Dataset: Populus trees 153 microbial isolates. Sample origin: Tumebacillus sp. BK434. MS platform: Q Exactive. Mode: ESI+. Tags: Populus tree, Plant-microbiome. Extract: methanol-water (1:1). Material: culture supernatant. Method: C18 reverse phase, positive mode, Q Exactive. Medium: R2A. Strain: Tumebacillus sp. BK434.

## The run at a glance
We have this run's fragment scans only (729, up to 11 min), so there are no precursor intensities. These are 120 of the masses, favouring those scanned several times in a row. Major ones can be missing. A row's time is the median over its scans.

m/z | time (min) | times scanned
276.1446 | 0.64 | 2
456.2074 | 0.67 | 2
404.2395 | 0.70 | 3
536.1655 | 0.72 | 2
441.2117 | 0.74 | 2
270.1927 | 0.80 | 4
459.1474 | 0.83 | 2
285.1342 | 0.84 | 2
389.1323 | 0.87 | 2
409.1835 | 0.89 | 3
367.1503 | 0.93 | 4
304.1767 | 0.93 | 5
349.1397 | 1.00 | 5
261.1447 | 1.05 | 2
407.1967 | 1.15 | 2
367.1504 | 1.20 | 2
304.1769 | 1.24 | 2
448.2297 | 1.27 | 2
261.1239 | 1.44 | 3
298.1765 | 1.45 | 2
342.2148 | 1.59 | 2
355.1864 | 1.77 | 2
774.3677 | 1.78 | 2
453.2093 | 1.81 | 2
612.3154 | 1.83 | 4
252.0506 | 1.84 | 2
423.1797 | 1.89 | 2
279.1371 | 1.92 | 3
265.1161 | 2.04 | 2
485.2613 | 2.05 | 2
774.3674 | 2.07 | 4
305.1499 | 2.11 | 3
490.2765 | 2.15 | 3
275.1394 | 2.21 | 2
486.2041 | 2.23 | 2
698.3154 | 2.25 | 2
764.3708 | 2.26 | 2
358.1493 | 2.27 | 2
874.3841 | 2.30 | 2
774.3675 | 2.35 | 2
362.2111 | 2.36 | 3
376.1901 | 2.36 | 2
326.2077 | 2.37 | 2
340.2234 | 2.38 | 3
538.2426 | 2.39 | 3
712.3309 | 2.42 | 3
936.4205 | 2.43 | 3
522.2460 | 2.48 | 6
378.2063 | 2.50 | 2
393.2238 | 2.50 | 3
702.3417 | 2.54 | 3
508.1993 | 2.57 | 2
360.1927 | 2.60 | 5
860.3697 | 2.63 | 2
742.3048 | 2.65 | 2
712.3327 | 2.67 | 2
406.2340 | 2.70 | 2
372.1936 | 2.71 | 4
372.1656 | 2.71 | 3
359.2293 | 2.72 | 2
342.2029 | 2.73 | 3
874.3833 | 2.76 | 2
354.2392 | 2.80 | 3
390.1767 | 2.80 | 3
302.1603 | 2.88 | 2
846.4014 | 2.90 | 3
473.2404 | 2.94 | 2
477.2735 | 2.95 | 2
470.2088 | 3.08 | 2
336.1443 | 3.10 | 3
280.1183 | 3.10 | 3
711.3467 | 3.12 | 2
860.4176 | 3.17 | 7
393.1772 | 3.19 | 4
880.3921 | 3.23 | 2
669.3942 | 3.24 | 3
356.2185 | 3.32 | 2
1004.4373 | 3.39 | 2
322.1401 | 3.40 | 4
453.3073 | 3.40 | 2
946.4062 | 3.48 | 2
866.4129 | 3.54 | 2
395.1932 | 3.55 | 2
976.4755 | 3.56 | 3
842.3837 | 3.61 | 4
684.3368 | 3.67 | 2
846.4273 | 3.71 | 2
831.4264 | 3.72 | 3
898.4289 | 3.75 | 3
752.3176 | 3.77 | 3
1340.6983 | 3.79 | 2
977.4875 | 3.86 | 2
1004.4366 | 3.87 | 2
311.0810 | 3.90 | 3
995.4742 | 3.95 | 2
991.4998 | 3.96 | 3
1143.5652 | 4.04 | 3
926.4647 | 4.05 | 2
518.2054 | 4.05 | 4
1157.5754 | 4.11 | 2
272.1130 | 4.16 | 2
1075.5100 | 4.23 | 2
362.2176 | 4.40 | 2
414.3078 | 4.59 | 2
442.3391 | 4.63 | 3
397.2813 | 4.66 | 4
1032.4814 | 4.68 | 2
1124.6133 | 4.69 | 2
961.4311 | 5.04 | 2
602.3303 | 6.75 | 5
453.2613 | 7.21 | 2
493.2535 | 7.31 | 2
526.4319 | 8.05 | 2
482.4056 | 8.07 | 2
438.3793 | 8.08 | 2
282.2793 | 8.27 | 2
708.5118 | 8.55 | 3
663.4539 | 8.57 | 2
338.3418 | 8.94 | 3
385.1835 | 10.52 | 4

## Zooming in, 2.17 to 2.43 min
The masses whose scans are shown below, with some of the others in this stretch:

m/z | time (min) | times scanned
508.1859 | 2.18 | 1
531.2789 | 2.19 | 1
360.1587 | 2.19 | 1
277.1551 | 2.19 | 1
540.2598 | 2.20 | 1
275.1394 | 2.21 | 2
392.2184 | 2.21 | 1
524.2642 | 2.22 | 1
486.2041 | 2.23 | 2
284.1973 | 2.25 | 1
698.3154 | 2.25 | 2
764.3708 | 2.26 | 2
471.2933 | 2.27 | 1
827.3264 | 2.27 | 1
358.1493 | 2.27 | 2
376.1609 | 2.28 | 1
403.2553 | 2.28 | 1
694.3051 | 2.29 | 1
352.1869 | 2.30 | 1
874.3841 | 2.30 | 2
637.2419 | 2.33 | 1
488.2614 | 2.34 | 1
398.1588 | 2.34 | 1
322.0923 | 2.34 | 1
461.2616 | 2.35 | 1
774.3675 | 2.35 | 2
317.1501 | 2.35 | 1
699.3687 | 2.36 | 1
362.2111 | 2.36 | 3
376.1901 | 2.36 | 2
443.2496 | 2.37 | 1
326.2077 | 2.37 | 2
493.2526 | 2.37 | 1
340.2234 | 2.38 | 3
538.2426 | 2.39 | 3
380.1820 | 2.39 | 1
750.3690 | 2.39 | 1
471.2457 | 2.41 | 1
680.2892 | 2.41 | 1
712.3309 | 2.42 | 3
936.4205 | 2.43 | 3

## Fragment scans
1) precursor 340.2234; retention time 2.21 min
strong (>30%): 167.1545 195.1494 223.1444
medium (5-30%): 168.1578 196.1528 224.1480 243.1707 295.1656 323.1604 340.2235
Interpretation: Assigned ions: 195.1494 C11H19N2O+, 167.1545 C10H19N2+. Tentative composition C17H30N3O4+. (p = 0.78)

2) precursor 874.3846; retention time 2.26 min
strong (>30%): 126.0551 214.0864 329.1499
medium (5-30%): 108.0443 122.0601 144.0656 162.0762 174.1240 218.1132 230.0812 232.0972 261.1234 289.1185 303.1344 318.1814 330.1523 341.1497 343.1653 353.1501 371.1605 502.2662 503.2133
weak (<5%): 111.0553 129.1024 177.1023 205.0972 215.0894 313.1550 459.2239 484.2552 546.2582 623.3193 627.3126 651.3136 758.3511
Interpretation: By mass alone: 174.1240 C7H16N3O2+, 162.0762 C6H12NO4+, 144.0656 C6H10NO3+, 126.0551 C6H8NO2+, 122.0601 C7H8NO+.

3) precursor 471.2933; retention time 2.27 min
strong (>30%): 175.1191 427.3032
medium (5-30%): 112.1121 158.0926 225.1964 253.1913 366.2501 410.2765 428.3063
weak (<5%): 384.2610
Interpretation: Tentative formulas, best first: C21H39N6O6+, score 0.17. Precursor loses CO2 to 427.3032. By mass alone: 158.0926 C6H12N3O2+, 112.1121 C7H14N+.

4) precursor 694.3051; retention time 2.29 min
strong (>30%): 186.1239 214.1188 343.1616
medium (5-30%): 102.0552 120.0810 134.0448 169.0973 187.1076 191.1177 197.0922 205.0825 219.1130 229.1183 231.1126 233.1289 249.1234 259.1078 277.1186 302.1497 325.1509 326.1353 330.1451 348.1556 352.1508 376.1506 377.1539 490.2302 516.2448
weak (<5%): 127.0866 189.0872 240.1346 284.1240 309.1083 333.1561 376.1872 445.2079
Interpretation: By mass alone: 169.0973 C8H13N2O2+, 120.0810 C8H10N+, 102.0552 C4H8NO2+.

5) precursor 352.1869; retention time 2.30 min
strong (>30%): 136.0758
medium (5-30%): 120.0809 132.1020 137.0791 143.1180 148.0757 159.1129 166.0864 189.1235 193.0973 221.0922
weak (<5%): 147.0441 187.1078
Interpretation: Assigned ions: 221.0922 C11H13N2O3+, 193.0973 C10H13N2O2+, 136.0758 C8H10NO+. [M+H]+ of C17H25N3O5; a weak lead is Tyr-Gly-Leu, CC(C)CC(NC(=O)CNC(=O)C(N)Cc1ccc(O)cc1)C(=O)O or something close to it. (p = 0.52).
Chance of each structure for C17H25N3O5 [M+H]+: Tyr-Gly-Leu, CC(C)CC(NC(=O)CNC(=O)C(N)Cc1ccc(O)cc1)C(=O)O (23%); Tyr-Gly-Ile, CCC(C)C(NC(=O)CNC(=O)C(N)Cc1ccc(O)cc1)C(=O)O (7%); other (70%)

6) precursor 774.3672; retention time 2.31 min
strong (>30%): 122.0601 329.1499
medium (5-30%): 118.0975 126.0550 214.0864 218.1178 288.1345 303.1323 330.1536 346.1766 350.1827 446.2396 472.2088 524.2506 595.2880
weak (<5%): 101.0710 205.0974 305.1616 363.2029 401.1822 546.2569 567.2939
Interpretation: By mass alone: 126.0550 C6H8NO2+, 122.0601 C7H8NO+, 118.0975 C4H12N3O+.

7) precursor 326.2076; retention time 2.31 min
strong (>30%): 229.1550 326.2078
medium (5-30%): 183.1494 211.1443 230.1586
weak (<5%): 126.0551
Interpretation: Assigned product ions: 229.1550 C11H21N2O3+, 183.1494 C10H19N2O+. Ion C16H28N3O4+, likely [M+H]+ of C16H27N3O4; structure open. (p = 0.99). Class: Polypeptides.
Chance of each structure for C16H27N3O4 [M+H]+: Pro-Ile-Pro, CCC(C)C(NC(=O)C1CCCN1)C(=O)N1CCCC1C(=O)O (20%); Pro-Pro-Ile, CCC(C)C(NC(=O)C1CCCN1C(=O)C1CCCN1)C(=O)O (11%); Pro-Leu-Pro, CC(C)CC(NC(=O)C1CCCN1)C(=O)N1CCCC1C(=O)O (8%); Pro-Pro-Leu, CC(C)CC(NC(=O)C1CCCN1C(=O)C1CCCN1)C(=O)O (5%); other (56%)

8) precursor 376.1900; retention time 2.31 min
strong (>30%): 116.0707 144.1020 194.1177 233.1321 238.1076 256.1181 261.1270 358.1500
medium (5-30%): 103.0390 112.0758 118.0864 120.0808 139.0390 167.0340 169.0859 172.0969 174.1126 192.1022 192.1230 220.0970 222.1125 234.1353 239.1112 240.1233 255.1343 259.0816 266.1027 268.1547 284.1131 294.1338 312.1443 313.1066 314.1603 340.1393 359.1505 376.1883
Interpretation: Peaks explained: 238.1076 C12H16NO4+, 233.1321 C10H21N2O2S+, 144.1020 C7H14NO2+, 116.0707 C5H10NO2+. Tentative composition C16H30N3O5S+. (p = 0.56)

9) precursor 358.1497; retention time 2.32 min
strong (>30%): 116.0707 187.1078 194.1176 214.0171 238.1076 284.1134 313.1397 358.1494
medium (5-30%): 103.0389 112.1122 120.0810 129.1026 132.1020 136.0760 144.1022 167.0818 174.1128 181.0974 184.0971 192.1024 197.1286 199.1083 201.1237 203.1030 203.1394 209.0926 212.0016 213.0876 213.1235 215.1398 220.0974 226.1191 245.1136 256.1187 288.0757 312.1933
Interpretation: Composition C16H24NO8+; not identified further. A better scan would help confirm this.

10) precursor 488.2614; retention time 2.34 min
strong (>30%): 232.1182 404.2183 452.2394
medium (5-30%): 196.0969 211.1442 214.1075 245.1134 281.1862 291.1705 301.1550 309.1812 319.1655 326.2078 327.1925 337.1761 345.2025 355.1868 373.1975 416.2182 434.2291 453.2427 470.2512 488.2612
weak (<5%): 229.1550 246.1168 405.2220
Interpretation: Assigned product ions: 452.2394 C22H34N3O7+, 232.1182 C10H18NO5+. Ion C22H38N3O9+, likely [M+H]+ of C22H37N3O9; structure open. (p = 0.73)

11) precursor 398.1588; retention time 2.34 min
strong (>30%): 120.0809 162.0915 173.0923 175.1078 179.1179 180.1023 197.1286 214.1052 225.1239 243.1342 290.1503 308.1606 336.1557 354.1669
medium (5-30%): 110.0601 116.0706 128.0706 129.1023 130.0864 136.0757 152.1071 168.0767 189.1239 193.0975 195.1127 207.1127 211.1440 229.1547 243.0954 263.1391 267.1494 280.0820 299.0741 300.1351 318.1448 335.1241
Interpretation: By mass alone: 173.0923 C7H13N2O3+, 152.1071 C9H14NO+, 129.1023 C6H13N2O+, 120.0809 C8H10N+, 116.0706 C5H10NO2+.

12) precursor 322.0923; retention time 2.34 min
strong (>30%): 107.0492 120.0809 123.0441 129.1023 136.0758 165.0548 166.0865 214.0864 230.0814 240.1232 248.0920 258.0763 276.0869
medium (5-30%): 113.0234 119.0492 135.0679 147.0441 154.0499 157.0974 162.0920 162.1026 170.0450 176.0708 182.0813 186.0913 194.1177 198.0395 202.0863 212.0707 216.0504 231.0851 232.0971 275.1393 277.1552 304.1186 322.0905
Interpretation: Assigned product ions: 276.0869 C14H14NO5+, 230.0814 C13H12NO3+, 165.0548 C9H9O3+, 107.0492 C7H7O+. Ion C15H16NO7+, likely [M+H]+ of C15H15NO7; structure open. (p = 0.86) Class: Carboxylic acids and derivatives.

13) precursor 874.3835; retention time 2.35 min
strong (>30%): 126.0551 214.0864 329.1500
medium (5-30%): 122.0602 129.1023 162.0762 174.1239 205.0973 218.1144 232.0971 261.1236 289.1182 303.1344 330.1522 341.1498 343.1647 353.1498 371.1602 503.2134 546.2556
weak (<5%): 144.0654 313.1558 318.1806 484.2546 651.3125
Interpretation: By mass alone: 174.1239 C7H16N3O2+, 162.0762 C6H12NO4+, 129.1023 C6H13N2O+, 126.0551 C6H8NO2+, 122.0602 C7H8NO+.

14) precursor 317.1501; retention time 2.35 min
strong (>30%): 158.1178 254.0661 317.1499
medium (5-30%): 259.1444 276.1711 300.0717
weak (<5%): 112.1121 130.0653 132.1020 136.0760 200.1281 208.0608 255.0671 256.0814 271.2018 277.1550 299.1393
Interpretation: Fragments: 259.1444 C15H19N2O2+, 208.0608 C10H10NO4+, 158.1178 C8H16NO2+, 136.0760 C8H10NO+, 130.0653 C9H8N+, 112.1121 C7H14N+. Tentative composition C17H21N2O4+.

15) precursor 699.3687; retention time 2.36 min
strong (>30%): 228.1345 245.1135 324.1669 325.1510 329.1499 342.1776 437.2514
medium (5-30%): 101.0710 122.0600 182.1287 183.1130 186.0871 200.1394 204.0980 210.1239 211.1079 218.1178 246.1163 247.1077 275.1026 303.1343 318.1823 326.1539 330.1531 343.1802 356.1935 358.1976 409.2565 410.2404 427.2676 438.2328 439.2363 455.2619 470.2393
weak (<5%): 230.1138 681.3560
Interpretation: By mass alone: 122.0600 C7H8NO+, 101.0710 C4H9N2O+.

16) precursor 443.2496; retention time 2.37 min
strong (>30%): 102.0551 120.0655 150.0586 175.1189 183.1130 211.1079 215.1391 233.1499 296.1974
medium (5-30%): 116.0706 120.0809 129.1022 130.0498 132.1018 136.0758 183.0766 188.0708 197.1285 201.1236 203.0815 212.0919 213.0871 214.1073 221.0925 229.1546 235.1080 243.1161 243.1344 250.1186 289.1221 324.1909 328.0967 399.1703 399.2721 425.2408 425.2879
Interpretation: Fragment formulas: 233.1499 C10H21N2O4+, 120.0655 C4H10NO3+. Ion C20H35N4O7+, likely [M+H]+ of C20H34N4O7; structure open. (p = 0.89)

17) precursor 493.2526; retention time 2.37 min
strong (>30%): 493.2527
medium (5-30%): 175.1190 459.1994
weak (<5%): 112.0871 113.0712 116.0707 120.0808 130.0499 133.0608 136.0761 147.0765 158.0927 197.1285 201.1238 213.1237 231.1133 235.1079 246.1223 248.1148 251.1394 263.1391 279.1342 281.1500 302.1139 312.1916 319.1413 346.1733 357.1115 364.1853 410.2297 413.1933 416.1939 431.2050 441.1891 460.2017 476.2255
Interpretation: Precursor loses NH3 to 476.2255. By mass alone: 158.0927 C6H12N3O2+, 147.0765 C5H11N2O3+, 136.0761 C8H10NO+, 120.0808 C8H10N+, 112.0871 C5H10N3+.

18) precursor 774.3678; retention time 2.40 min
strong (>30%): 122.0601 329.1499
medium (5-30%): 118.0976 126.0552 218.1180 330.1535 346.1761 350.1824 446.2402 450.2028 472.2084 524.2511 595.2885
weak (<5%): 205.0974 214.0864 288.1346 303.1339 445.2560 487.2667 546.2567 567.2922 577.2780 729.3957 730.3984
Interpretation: By mass alone: 126.0552 C6H8NO2+, 122.0601 C7H8NO+, 118.0976 C4H12N3O+.

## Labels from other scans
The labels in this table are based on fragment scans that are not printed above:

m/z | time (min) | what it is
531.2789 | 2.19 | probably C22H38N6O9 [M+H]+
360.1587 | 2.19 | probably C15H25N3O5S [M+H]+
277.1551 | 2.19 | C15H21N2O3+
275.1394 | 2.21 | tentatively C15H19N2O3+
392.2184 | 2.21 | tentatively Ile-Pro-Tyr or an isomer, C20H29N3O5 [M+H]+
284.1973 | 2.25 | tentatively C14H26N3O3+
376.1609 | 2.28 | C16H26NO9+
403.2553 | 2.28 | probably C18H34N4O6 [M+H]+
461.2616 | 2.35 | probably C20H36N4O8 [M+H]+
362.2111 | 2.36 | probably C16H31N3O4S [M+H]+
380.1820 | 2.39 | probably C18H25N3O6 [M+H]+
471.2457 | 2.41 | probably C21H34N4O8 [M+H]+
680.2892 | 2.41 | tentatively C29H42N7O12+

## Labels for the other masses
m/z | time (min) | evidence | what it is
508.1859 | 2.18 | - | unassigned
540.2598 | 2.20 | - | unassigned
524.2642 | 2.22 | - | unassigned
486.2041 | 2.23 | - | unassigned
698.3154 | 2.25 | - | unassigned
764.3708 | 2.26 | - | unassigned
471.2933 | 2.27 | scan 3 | unassigned
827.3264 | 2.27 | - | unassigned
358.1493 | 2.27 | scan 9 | probably C16H24NO8+
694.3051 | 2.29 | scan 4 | unassigned
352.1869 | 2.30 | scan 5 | tentatively Tyr-Gly-Leu or an isomer, C17H25N3O5 [M+H]+
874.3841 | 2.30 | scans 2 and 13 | unassigned
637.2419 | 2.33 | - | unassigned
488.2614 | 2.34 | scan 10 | probably C22H37N3O9 [M+H]+
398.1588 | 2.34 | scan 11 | unassigned
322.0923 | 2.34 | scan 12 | probably C15H15NO7 [M+H]+
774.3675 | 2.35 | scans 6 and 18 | unassigned
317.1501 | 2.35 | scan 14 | tentatively C17H21N2O4+
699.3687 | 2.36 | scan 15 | unassigned
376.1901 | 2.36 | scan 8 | tentatively C16H30N3O5S+
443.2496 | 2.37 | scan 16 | probably C20H34N4O7 [M+H]+
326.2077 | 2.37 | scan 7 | probably C16H27N3O4 [M+H]+
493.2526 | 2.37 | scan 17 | unassigned
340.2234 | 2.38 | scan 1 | tentatively C17H30N3O4+
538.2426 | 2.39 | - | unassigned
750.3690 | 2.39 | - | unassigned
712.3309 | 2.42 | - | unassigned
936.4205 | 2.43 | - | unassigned